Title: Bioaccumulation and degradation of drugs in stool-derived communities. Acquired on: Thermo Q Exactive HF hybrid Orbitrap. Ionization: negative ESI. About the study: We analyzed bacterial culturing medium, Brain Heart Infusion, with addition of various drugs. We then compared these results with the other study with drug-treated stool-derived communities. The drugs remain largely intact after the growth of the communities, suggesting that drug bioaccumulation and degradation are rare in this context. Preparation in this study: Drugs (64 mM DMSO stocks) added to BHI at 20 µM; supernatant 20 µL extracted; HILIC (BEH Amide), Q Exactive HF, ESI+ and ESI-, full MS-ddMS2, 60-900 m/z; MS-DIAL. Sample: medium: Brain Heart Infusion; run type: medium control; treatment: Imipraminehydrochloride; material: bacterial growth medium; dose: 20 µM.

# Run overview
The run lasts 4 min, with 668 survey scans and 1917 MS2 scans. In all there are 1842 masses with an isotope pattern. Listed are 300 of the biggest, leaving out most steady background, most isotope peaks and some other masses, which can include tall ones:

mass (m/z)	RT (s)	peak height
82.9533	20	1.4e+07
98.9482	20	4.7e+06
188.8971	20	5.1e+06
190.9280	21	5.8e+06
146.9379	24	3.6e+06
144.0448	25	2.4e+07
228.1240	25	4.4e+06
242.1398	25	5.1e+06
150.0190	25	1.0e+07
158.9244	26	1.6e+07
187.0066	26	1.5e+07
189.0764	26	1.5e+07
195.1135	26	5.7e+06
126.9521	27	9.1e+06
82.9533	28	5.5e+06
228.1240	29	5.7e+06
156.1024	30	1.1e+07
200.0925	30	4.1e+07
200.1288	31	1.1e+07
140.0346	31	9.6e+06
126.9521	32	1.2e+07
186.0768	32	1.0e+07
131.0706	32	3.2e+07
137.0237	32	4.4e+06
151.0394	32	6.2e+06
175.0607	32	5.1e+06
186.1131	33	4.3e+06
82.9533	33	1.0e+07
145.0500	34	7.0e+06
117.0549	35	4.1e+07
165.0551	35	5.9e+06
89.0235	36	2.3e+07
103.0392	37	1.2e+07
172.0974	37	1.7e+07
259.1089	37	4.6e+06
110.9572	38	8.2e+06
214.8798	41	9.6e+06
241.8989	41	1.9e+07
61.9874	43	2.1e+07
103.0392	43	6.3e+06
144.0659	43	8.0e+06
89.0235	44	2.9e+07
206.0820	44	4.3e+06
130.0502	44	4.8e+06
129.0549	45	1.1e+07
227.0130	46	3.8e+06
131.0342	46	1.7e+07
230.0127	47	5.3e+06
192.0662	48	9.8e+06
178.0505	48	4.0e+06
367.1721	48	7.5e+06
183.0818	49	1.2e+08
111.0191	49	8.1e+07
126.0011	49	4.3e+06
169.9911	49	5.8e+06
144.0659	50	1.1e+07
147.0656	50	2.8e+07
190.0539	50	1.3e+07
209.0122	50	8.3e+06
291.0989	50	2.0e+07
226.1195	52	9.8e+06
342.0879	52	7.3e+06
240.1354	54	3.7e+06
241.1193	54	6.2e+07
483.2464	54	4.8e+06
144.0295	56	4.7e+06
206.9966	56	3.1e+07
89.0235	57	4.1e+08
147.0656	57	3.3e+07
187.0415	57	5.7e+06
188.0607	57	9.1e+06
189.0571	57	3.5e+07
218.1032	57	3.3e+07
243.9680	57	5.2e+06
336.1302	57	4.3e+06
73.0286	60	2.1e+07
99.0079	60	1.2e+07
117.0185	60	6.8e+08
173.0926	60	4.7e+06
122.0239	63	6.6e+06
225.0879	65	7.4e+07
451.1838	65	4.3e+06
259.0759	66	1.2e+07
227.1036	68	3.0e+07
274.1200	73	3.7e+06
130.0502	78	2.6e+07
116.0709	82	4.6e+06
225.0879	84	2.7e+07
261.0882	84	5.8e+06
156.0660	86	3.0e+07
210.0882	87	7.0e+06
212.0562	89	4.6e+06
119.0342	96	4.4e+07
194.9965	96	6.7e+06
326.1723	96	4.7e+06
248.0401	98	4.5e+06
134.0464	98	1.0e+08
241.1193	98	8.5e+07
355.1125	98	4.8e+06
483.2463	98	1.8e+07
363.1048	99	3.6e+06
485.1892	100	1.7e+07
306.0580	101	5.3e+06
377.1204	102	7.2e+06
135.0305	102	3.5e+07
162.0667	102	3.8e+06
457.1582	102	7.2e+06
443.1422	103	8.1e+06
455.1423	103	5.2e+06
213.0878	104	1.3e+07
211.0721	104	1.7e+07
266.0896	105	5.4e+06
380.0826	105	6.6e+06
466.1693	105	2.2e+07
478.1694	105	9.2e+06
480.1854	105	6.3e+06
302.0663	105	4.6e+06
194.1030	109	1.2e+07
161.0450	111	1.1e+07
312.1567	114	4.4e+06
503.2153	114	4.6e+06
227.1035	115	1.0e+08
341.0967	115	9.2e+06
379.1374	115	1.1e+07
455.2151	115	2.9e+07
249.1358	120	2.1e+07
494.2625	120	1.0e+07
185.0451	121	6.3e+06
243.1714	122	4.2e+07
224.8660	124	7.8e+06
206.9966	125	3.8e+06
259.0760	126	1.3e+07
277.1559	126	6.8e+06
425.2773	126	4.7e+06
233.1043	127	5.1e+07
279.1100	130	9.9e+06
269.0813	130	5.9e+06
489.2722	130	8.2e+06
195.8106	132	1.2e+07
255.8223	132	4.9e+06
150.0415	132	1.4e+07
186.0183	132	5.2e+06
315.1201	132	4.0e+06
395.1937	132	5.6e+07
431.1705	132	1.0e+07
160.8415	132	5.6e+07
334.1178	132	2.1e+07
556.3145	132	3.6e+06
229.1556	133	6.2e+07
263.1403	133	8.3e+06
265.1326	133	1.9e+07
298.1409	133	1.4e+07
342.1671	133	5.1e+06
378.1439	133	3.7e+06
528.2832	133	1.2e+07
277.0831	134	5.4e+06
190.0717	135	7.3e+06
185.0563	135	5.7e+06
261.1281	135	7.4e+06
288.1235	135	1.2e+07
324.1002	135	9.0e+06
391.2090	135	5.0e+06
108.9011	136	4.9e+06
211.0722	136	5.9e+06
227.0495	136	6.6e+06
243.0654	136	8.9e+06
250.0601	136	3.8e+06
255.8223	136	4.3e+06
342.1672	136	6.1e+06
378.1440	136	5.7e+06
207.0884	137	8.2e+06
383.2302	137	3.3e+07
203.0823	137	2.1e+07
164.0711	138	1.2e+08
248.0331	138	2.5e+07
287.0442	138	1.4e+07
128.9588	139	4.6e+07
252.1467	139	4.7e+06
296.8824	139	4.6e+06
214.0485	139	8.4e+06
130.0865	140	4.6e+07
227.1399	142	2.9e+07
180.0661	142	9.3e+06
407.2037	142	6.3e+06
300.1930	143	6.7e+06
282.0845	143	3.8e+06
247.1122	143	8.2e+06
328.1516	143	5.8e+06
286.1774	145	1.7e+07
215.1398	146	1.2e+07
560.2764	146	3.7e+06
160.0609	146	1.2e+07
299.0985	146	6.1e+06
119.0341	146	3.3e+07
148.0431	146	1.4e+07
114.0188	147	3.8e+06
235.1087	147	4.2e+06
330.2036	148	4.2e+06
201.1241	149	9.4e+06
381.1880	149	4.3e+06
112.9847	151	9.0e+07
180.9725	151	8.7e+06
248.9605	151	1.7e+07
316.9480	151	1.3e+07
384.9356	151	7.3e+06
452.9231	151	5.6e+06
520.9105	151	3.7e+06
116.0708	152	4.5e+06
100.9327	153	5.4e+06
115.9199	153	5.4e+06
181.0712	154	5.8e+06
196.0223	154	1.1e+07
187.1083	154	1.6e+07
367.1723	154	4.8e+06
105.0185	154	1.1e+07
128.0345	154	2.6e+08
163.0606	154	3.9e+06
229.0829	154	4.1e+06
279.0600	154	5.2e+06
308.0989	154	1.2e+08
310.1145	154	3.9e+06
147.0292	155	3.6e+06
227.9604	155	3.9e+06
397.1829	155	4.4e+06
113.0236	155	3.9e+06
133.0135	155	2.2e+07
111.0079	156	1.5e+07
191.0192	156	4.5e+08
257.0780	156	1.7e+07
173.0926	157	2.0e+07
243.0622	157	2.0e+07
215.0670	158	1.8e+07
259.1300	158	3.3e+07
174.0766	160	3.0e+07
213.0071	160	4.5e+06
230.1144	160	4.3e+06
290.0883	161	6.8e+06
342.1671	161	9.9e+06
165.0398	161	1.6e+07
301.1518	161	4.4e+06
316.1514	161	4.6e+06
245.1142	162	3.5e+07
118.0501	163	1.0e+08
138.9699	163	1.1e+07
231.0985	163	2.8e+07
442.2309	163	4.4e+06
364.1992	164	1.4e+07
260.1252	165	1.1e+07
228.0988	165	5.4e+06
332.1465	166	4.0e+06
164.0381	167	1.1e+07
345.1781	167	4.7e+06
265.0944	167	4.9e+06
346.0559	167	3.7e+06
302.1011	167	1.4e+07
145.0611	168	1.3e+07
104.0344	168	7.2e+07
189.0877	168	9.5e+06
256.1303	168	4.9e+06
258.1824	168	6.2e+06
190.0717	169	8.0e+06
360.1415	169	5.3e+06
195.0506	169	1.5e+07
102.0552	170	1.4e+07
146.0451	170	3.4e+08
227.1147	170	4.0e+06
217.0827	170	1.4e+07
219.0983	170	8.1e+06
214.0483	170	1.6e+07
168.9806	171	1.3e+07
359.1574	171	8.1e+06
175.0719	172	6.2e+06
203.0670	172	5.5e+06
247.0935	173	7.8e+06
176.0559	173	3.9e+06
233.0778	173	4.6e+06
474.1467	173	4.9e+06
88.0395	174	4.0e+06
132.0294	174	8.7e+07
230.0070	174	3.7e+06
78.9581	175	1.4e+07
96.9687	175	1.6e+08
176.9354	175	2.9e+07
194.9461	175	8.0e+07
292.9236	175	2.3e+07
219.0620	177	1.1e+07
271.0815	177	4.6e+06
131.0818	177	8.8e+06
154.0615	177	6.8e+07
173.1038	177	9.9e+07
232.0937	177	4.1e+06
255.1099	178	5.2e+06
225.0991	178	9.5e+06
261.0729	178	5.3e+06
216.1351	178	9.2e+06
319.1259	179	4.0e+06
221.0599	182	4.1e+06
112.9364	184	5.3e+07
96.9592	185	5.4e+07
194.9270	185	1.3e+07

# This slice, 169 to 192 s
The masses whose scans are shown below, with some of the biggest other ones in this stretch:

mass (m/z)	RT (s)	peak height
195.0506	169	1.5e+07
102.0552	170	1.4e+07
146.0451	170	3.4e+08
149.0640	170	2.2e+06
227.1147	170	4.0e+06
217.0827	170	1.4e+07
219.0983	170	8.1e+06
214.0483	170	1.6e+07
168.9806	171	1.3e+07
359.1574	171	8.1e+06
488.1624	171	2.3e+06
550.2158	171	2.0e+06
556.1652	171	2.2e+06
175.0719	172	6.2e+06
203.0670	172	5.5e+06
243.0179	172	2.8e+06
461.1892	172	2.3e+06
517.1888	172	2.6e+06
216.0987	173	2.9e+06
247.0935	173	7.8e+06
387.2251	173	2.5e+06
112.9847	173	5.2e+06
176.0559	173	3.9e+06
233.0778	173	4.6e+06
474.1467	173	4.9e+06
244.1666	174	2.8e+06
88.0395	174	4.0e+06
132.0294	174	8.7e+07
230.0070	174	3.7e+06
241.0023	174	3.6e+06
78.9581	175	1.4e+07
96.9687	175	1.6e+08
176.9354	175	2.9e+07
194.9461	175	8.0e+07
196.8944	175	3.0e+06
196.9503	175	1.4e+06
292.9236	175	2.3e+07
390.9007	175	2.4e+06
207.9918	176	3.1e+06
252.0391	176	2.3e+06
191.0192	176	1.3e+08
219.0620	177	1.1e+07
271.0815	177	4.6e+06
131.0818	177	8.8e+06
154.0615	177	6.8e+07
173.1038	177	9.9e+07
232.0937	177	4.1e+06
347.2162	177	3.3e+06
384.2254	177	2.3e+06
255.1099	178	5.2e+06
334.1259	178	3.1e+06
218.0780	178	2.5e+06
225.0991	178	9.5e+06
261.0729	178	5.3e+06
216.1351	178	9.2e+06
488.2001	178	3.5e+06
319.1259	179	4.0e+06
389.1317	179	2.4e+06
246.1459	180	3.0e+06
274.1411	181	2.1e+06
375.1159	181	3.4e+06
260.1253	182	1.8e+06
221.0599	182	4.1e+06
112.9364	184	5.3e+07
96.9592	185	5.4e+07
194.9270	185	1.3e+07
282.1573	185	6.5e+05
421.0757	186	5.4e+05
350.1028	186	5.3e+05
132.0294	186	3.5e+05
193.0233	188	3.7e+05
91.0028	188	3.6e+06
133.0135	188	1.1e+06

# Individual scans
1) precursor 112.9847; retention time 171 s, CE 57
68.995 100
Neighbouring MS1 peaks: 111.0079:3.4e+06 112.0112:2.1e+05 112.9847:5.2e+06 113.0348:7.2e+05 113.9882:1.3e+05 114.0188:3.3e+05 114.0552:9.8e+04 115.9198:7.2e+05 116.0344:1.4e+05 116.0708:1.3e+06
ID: Ion C2F3O2-, likely [M-H]- of C2HF3O2; structure open. This scan alone may not settle the call. (p = 0.90).
Structure candidates for C2HF3O2 [M-H]-, most likely first: Trifluoroacetic acid, O=C(O)C(F)(F)F 43%; 2,2-difluoro-2-hydroxyacetyl fluoride, O=C(F)C(O)(F)F 4%; not listed 53%
Fragment ions: 68.995 = CF3-

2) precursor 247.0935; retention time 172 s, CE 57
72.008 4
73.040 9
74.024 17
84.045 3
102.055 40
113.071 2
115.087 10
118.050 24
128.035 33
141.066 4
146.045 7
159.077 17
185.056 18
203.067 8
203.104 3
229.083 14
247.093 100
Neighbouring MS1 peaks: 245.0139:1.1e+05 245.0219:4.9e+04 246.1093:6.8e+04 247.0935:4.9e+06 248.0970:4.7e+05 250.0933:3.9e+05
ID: Tentatively Thr-Glu, CC(O)C(N)C(=O)NC(CCC(=O)O)C(=O)O or a related isomer (C9H16N2O6, [M-H]-). (p = 0.66). Likely class: Carboxylic acids and derivatives.
Fragment ions: 72.008 = C2H2NO2-; 73.040 = C2H5N2O-; 74.024 = C2H4NO2-; 84.045 = C4H6NO-; 102.055 = C4H8NO2-; 113.071 = C5H9N2O-; 115.087 = C5H11N2O-; 118.050 = C4H8NO3-; 128.035 = C5H6NO3-; 141.066 = C6H9N2O2-; 146.045 = C5H8NO4-; 159.077 = C6H11N2O3-; 185.056 = C7H9N2O4-; 203.067 = C7H11N2O5-; 229.083 = C9H13N2O5-; 247.093 = C9H15N2O6- precursor

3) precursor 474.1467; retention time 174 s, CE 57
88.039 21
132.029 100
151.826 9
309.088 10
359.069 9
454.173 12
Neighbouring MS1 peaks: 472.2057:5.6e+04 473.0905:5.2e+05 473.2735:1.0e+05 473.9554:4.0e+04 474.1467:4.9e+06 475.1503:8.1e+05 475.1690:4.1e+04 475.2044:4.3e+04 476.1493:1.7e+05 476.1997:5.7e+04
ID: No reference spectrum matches. No formula scored well.

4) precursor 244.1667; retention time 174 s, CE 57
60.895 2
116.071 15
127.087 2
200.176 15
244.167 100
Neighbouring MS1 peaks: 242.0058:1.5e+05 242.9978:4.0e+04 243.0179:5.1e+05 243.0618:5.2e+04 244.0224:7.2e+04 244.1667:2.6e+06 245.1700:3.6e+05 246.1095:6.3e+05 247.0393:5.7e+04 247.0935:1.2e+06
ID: Tentatively Lysylvaline, CC(C)C(NC(=O)C(N)CCCCN)C(=O)O or a related isomer (C11H23N3O3, [M-H]-). (p = 0.64). Likely class: Carboxylic acids and derivatives.
Fragment ions: 116.071 = C5H10NO2-; 127.087 = C6H11N2O-; 200.176 = C10H22N3O-; 244.167 = C11H22N3O3- precursor

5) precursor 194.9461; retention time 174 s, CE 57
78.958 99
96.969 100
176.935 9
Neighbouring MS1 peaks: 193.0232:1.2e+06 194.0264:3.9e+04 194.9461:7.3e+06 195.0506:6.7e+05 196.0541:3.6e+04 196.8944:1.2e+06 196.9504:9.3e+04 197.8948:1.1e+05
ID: Likely inorganic or metal-containing ion. (p = 0.80)

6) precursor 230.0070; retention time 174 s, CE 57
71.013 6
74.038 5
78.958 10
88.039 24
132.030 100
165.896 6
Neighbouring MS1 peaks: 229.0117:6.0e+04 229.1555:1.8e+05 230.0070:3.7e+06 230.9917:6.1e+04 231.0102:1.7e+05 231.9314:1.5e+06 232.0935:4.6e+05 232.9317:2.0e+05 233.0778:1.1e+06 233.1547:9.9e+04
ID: Ion C4H9NO8P-, likely [M-H]- of C4H10NO8P; structure open. (p = 0.86). Likely class: Carboxylic acids and derivatives.
Structure candidates for C4H10NO8P [M-H]-, most likely first: 2-amino-3,4-dihydroxy-4-phosphonooxybutanoic acid, NC(C(=O)O)C(O)C(O)OP(=O)(O)O 28%; NC(CC(O)(O)OP(=O)(O)O)C(=O)O (in silico) 8%; not listed 64%
Fragment ions: 71.013 = C3H3O2-; 78.958 = O3P-; 88.039 = C3H6NO2-; 132.030 = C4H6NO4-

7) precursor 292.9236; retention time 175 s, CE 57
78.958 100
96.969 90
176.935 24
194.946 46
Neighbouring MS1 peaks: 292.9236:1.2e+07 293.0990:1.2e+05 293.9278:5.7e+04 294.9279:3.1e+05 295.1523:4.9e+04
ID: Likely inorganic or metal-containing ion. (p = 0.80)

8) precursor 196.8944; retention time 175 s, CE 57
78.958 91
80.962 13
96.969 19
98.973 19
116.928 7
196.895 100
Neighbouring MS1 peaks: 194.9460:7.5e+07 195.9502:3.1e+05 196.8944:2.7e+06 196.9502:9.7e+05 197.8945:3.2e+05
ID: Likely inorganic or metal-containing ion. (p = 0.80)

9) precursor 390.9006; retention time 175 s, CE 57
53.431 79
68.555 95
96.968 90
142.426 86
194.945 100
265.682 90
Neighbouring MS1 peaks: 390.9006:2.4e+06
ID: Likely inorganic or metal-containing ion. This scan alone may not settle the call. (p = 0.78)

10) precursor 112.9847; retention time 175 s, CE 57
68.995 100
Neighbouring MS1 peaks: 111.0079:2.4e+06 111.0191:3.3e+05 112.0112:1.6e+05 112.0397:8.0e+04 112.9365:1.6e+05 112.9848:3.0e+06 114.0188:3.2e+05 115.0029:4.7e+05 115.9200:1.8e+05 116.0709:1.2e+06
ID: Likely Trifluoroacetic acid, O=C(O)C(F)(F)F (C2HF3O2, [M-H]-). (p = 0.77). Likely class: Carboxylic acids and derivatives. This scan alone may not settle the call.
Structure candidates for C2HF3O2 [M-H]-, most likely first: Trifluoroacetic acid, O=C(O)C(F)(F)F 77%; not listed 23%
Fragment ions: 68.995 = CF3-

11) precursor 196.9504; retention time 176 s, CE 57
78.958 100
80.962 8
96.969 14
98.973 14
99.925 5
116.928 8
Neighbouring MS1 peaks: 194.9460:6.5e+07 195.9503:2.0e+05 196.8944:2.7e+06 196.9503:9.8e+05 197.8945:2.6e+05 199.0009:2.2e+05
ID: Likely inorganic or metal-containing ion. (p = 0.80) The spectrum may be mixed.

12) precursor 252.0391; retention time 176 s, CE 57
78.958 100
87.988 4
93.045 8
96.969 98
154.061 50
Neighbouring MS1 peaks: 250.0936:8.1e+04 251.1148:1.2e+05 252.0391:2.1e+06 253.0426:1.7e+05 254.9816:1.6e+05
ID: Tentative composition C6H11N3O6P-. (p = 0.82). Likely class: Carboxylic acids and derivatives.
Fragment ions: 78.958 = O3P-; 93.045 = C5H5N2-; 96.969 = H2O4P-; 154.061 = C6H8N3O2-

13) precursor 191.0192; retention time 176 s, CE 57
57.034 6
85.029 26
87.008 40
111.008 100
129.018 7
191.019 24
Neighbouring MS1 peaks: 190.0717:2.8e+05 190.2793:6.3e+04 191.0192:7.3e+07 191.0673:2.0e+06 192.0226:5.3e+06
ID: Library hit: Citric acid; C6H8O7; [M-H]-; O=C(O)CC(O)(CC(=O)O)C(=O)O. Class: Organic acids and derivatives > Carboxylic acids and derivatives.
Fragment ions: 57.034 = C3H5O-; 85.029 = C4H5O2-; 87.008 = C3H3O3-; 111.008 = C5H3O3-; 129.018 = C5H5O4-; 191.019 = C6H7O7- precursor

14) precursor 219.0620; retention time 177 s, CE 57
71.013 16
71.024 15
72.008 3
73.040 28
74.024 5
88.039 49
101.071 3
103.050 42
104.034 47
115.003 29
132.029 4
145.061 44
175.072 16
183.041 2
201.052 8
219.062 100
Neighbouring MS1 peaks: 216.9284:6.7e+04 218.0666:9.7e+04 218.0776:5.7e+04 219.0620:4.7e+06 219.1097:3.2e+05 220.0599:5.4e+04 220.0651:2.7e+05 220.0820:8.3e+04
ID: Tentatively H-ser-asp-oh, NC(CO)C(=O)NC(CC(=O)O)C(=O)O or a related isomer (C7H12N2O6, [M-H]-). (p = 0.63). Likely class: Carboxylic acids and derivatives.
Fragment ions: 71.013 = C3H3O2-; 71.024 = C2H3N2O-; 72.008 = C2H2NO2-; 73.040 = C2H5N2O-; 74.024 = C2H4NO2-; 88.039 = C3H6NO2-; 101.071 = C4H9N2O-; 103.050 = C3H7N2O2-; 104.034 = C3H6NO3-; 115.003 = C4H3O4-; 132.029 = C4H6NO4-; 145.061 = C5H9N2O3-; 175.072 = C6H11N2O4-; 183.041 = C7H7N2O4-; 201.052 = C7H9N2O5-; 219.062 = C7H11N2O6- precursor

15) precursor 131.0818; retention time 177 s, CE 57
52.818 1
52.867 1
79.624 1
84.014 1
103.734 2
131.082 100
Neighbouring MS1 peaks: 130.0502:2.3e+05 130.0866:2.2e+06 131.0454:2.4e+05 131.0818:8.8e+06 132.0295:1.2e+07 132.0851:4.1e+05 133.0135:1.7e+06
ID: Tentative composition C5H11N2O2-. This scan alone may not settle the call.

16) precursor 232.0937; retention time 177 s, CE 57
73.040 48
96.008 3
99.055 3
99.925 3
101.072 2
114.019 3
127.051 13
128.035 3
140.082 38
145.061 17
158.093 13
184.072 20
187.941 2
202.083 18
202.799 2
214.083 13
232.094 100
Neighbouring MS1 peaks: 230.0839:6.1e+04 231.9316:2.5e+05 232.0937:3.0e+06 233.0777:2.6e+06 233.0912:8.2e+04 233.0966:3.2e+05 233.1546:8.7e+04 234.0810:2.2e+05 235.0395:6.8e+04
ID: Tentatively Ser-Gln, NC(=O)CCC(NC(=O)C(N)CO)C(=O)O or a related isomer (C8H15N3O5, [M-H]-). (p = 0.70). Likely class: Carboxylic acids and derivatives.
Fragment ions: 73.040 = C2H5N2O-; 96.008 = C4H2NO2-; 99.055 = C4H7N2O-; 101.072 = C4H9N2O-; 114.019 = C4H4NO3-; 127.051 = C5H7N2O2-; 128.035 = C5H6NO3-; 140.082 = C6H10N3O-; 145.061 = C5H9N2O3-; 158.093 = C6H12N3O2-; 184.072 = C7H10N3O3-; 202.083 = C7H12N3O4-; 214.083 = C8H12N3O4-; 232.094 = C8H14N3O5- precursor

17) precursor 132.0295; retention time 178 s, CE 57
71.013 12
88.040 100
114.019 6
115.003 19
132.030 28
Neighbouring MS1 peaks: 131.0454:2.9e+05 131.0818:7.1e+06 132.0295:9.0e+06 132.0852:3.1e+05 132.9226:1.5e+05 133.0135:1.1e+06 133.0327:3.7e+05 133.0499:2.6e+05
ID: Composition C4H6NO4-; not identified further. (p = 0.92). Likely class: Carboxylic acids and derivatives. Possibly formed in the source.
Fragment ions: 71.013 = C3H3O2-; 88.040 = C3H6NO2-; 114.019 = C4H4NO3-; 115.003 = C4H3O4-; 132.030 = C4H6NO4- precursor

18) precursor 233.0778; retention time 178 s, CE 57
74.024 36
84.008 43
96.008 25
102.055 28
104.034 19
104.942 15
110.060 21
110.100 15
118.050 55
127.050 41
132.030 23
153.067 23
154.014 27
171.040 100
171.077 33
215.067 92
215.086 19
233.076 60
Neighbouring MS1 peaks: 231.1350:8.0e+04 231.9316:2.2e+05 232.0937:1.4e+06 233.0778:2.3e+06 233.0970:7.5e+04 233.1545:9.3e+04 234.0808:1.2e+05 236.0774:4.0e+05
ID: Ion C8H13N2O6-, likely [M-H]- of C8H14N2O6; structure open. (p = 0.98). Likely class: Carboxylic acids and derivatives.
Structure candidates for C8H14N2O6 [M-H]-, most likely first: aspartylthreonine, CC(O)C(NC(=O)C(N)CC(=O)O)C(=O)O 35%; H-glu-ser-oh, NC(CCC(=O)O)C(=O)NC(CO)C(=O)O 4%; beta-aspartyl-threonine, CC(O)C(NC(=O)CC(N)C(=O)O)C(=O)O 3%; not listed 58%
Fragment ions: 74.024 = C2H4NO2-; 84.008 = C3H2NO2-; 96.008 = C4H2NO2-; 102.055 = C4H8NO2-; 104.034 = C3H6NO3-; 110.060 = C6H8NO-; 118.050 = C4H8NO3-; 127.050 = C5H7N2O2-; 132.030 = C4H6NO4-; 153.067 = C7H9N2O2-; 154.014 = C6H4NO4-; 171.040 = C6H7N2O4-; 171.077 = C7H11N2O3-; 215.067 = C8H11N2O5-; 233.076 = C8H13N2O6- precursor

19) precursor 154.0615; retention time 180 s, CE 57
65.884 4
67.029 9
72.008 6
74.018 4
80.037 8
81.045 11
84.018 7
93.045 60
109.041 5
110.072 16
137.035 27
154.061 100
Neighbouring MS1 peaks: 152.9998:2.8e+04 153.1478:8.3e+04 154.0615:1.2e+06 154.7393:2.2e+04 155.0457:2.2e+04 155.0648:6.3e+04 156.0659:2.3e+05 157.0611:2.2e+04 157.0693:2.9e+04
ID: Level 2: histidine | C6H9N3O2 | [M-H]- | c1(CC(N)C(=O)O)cnc[nH]1. Compound class: Carboxylic acids and derivatives.
Fragment ions: 67.029 = C3H3N2-; 72.008 = C2H2NO2-; 81.045 = C4H5N2- (piece *Cc1cnc[nH]1); 93.045 = C5H5N2-; 109.041 = C5H5N2O-; 110.072 = C5H8N3-; 137.035 = C6H5N2O2-; 154.061 = C6H8N3O2- precursor

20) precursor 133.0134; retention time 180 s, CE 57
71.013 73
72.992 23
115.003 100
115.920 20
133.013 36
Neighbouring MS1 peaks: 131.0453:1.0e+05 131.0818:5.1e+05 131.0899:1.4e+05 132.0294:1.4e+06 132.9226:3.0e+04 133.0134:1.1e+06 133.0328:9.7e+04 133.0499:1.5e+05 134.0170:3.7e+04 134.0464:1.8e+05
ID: Composition C4H5O5-; not identified further. (p = 1.00).
Fragment ions: 71.013 = C3H3O2-; 72.992 = C2HO3-; 115.003 = C4H3O4-; 133.013 = C4H5O5- precursor

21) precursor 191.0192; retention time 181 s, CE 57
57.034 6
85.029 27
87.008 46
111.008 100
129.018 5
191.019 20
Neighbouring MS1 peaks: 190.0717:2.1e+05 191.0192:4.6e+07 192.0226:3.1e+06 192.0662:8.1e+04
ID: C6H8O7, seen as [M-H]-. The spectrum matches Citric acid, O=C(O)CC(O)(CC(=O)O)C(=O)O (MSI level 2). Class: Organic acids and derivatives / Carboxylic acids and derivatives.
Fragment ions: 57.034 = C3H5O-; 85.029 = C4H5O2-; 87.008 = C3H3O3-; 111.008 = C5H3O3-; 129.018 = C5H5O4-; 191.019 = C6H7O7- precursor

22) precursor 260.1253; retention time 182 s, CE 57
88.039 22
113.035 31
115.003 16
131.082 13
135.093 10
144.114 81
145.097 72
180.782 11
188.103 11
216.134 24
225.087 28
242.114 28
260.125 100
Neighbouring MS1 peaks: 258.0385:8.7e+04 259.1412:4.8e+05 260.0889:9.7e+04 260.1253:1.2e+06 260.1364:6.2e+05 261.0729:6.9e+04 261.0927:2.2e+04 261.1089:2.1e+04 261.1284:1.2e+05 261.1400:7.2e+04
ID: Ion C10H18N3O5-, likely [M-H]- of C10H19N3O5; structure open. (p = 0.97). Likely class: Carboxylic acids and derivatives.
Fragment ions: 88.039 = C3H6NO2-; 113.035 = C4H5N2O2-; 115.003 = C4H3O4-; 131.082 = C5H11N2O2-; 135.093 = C8H11N2-; 144.114 = C6H14N3O-; 145.097 = C6H13N2O2-; 188.103 = C7H14N3O3-; 216.134 = C9H18N3O3-; 225.087 = C10H13N2O4-; 242.114 = C10H16N3O4-; 260.125 = C10H18N3O5- precursor

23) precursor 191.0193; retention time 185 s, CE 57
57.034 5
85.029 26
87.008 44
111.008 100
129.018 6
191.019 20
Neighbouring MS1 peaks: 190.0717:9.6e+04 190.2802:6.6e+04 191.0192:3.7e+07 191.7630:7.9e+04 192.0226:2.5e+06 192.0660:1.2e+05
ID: Level 2: Citric acid | C6H8O7 | [M-H]- | O=C(O)CC(O)(CC(=O)O)C(=O)O. Compound class: Organic acids and derivatives / Carboxylic acids and derivatives.
Fragment ions: 57.034 = C3H5O-; 85.029 = C4H5O2-; 87.008 = C3H3O3-; 111.008 = C5H3O3-; 129.018 = C5H5O4-; 191.019 = C6H7O7- precursor

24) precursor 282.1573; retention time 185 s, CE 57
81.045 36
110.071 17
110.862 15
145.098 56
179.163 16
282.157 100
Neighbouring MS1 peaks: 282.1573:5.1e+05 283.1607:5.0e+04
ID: Ion C12H20N5O3-, likely [M-H]- of C12H21N5O3; structure open. (p = 0.81).
Structure candidates for C12H21N5O3 [M-H]-, most likely first: Histidinyl-Lysine, NCCCCC(NC(=O)C(N)Cc1c[nH]cn1)C(=O)O 48%; lysylhistidine, NCCCCC(N)C(=O)NC(Cc1cnc[nH]1)C(=O)O 8%; CCNCCCNC(=O)NC(Cc1cnc[nH]1)C(=O)O 3%; not listed 41%
Fragment ions: 81.045 = C4H5N2-; 110.071 = C5H8N3-; 145.098 = C6H13N2O2-; 282.157 = C12H20N5O3- precursor

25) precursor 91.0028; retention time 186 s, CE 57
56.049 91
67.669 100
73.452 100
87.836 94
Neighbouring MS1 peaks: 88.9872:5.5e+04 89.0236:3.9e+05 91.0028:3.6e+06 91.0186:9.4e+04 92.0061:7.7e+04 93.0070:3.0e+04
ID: Tentative composition C2H3O4-. Possibly formed in the source. Some main peaks are unassigned, so the spectrum may be mixed.

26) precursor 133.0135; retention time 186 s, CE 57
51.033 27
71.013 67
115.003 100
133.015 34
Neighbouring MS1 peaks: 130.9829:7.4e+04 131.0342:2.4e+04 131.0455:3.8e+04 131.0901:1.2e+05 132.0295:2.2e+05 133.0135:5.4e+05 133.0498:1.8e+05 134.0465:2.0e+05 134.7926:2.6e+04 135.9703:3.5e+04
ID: Composition C4H5O5-; not identified further. (p = 1.00).
Fragment ions: 71.013 = C3H3O2-; 115.003 = C4H3O4-; 133.015 = C4H5O5- precursor

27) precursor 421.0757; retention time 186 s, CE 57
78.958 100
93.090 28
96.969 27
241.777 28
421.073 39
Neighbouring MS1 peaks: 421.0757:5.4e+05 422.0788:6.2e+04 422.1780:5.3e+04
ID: [M-H]- of C12H23O14P; probably Trehalose-6-Phosphate, O=P(O)(O)OCC1OC(OC2OC(CO)C(O)C(O)C2O)C(O)C(O)C1O or a near isomer. (p = 0.82).
Structure candidates for C12H23O14P [M-H]-, most likely first: Trehalose-6-Phosphate, O=P(O)(O)OCC1OC(OC2OC(CO)C(O)C(O)C2O)C(O)C(O)C1O 36%; maltose 1-phosphate, O=P(O)(O)OC1OC(CO)C(OC2OC(CO)C(O)C(O)C2O)C(O)C1O 7%; O=P(O)(O)OC1C(O)C(O)OC(CO)C1OC1OC(CO)C(O)C(O)C1O 7%; O=P(O)(OC1OC(CO)C(O)C(O)C1O)OC1OC(CO)C(O)C(O)C1O 7%; O=P(O)(O)OC1C(O)C(CO)OC(OC2OC(CO)C(O)C(O)C2O)C1O 4%; not listed 39%
Fragment ions: 78.958 = O3P-; 96.969 = H2O4P-; 421.073 = C12H22O14P- precursor

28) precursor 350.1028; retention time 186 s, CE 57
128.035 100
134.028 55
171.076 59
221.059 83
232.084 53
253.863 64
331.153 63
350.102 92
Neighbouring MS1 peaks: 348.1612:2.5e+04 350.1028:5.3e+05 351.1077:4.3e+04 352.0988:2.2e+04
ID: Tentative composition C20H16NO5-. This scan alone may not settle the call. Some main peaks are unassigned, so the spectrum may be mixed.

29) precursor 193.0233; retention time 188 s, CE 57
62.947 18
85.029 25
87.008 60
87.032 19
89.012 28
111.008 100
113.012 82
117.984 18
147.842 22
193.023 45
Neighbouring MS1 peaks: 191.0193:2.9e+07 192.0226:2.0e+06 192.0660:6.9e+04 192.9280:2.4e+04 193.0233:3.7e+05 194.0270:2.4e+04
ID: Ion C6H6N2NaO4-, likely [M+Na-2H]- of C6H8N2O4; structure open. (p = 0.89). Likely class: Carboxylic acids and derivatives. This ion alone may not settle the call.
Fragment ions: 85.029 = C4H5O2-; 87.008 = C3H3O3-; 89.012 = C3H2N2Na-; 111.008 = C5H3O3-; 193.023 = C6H6N2NaO4- precursor

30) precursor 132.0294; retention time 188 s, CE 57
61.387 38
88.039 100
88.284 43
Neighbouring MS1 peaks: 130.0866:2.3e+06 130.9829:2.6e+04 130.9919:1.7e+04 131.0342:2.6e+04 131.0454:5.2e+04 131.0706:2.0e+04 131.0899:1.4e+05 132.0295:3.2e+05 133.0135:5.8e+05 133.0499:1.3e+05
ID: Composition C4H6NO4-; not identified further. This scan alone may not settle the call. (p = 0.98).
Fragment ions: 88.039 = C3H6NO2-

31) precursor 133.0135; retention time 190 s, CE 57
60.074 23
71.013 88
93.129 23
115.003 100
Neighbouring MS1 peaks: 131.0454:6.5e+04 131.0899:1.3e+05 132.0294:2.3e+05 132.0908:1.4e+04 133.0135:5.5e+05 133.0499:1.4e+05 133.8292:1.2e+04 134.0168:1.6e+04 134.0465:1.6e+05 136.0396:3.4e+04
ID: Composition C4H5O5-; not identified further. (p = 0.92).
Fragment ions: 71.013 = C3H3O2-; 115.003 = C4H3O4-

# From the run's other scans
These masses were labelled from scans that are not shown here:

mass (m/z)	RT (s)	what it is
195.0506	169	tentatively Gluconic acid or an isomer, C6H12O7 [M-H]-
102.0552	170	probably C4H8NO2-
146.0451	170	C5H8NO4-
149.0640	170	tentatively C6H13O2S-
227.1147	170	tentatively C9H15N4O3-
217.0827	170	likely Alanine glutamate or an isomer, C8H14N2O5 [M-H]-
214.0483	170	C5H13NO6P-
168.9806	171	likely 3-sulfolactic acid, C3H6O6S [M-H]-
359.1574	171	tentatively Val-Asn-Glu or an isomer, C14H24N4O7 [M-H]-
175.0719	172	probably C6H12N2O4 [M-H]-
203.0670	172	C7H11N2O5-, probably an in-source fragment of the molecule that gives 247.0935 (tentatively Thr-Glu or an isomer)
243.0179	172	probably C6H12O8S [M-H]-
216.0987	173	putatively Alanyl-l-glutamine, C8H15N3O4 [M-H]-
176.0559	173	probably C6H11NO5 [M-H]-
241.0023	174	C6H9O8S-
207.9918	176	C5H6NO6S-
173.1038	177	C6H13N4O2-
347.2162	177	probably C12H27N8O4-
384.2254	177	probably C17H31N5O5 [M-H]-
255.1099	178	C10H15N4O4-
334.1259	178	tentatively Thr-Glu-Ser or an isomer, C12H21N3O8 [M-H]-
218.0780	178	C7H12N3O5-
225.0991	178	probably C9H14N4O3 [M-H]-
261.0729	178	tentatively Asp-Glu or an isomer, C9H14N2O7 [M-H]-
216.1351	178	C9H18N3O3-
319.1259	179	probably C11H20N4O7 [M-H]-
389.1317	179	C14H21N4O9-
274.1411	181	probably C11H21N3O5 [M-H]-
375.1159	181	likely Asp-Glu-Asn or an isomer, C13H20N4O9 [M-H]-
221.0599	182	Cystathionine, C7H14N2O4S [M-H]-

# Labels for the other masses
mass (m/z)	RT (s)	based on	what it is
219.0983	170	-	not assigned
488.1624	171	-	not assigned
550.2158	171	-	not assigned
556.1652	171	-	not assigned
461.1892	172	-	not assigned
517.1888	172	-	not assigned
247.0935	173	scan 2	tentatively Thr-Glu or an isomer, C9H16N2O6 [M-H]-
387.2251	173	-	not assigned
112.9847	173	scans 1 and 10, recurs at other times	likely Trifluoroacetic acid, C2HF3O2 [M-H]-, usually a lab contaminant (perhaps background, or a peak's tail)
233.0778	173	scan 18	probably C8H14N2O6 [M-H]-
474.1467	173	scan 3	not assigned
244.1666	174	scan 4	tentatively Lysylvaline or an isomer, C11H23N3O3 [M-H]-
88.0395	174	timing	probably an in-source fragment of the molecule that gives 230.0070 (C4H10NO8P)
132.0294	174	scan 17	C4H6NO4-
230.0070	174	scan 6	probably C4H10NO8P [M-H]-
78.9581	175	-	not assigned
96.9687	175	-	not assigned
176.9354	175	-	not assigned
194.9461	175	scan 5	probably an inorganic or metal-containing ion
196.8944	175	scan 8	probably an inorganic or metal-containing ion
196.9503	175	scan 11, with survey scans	probably an isotope peak of 194.9461
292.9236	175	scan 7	probably an inorganic or metal-containing ion
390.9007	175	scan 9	probably an inorganic or metal-containing ion
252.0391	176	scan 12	tentatively C6H11N3O6P-
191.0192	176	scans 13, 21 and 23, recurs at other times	putatively Citric acid, C6H8O7 [M-H]- (perhaps background, or a peak's tail)
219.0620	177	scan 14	tentatively H-ser-asp-oh or an isomer, C7H12N2O6 [M-H]-
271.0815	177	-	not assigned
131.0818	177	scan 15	tentatively C5H11N2O2-
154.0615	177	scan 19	putatively histidine, C6H9N3O2 [M-H]-
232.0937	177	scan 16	tentatively Ser-Gln or an isomer, C8H15N3O5 [M-H]-
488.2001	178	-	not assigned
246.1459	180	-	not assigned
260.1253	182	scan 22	probably C10H19N3O5 [M-H]-
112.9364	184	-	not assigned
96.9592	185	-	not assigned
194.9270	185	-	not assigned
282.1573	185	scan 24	probably C12H21N5O3 [M-H]-
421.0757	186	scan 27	likely Trehalose-6-Phosphate or an isomer, C12H23O14P [M-H]-
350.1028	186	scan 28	tentatively C20H16NO5- (the spectrum may be mixed)
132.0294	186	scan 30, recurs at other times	probably C4H6NO4- (perhaps background, or a peak's tail)
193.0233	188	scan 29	probably C6H8N2O4 [M+Na-2H]-
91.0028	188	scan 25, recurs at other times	tentatively C2H3O4- (the spectrum may be mixed) (perhaps background, or a peak's tail)
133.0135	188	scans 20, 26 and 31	C4H5O5-

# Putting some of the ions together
- At 173 s, 2 masses probably come from one molecule, tentatively Thr-Glu or an isomer (C9H16N2O6): 247.0935 [M-H]- and 203.0670 fragment.
- At 174 s, 2 masses probably come from one molecule, C4H10NO8P: 230.0070 [M-H]- and 88.0395 fragment.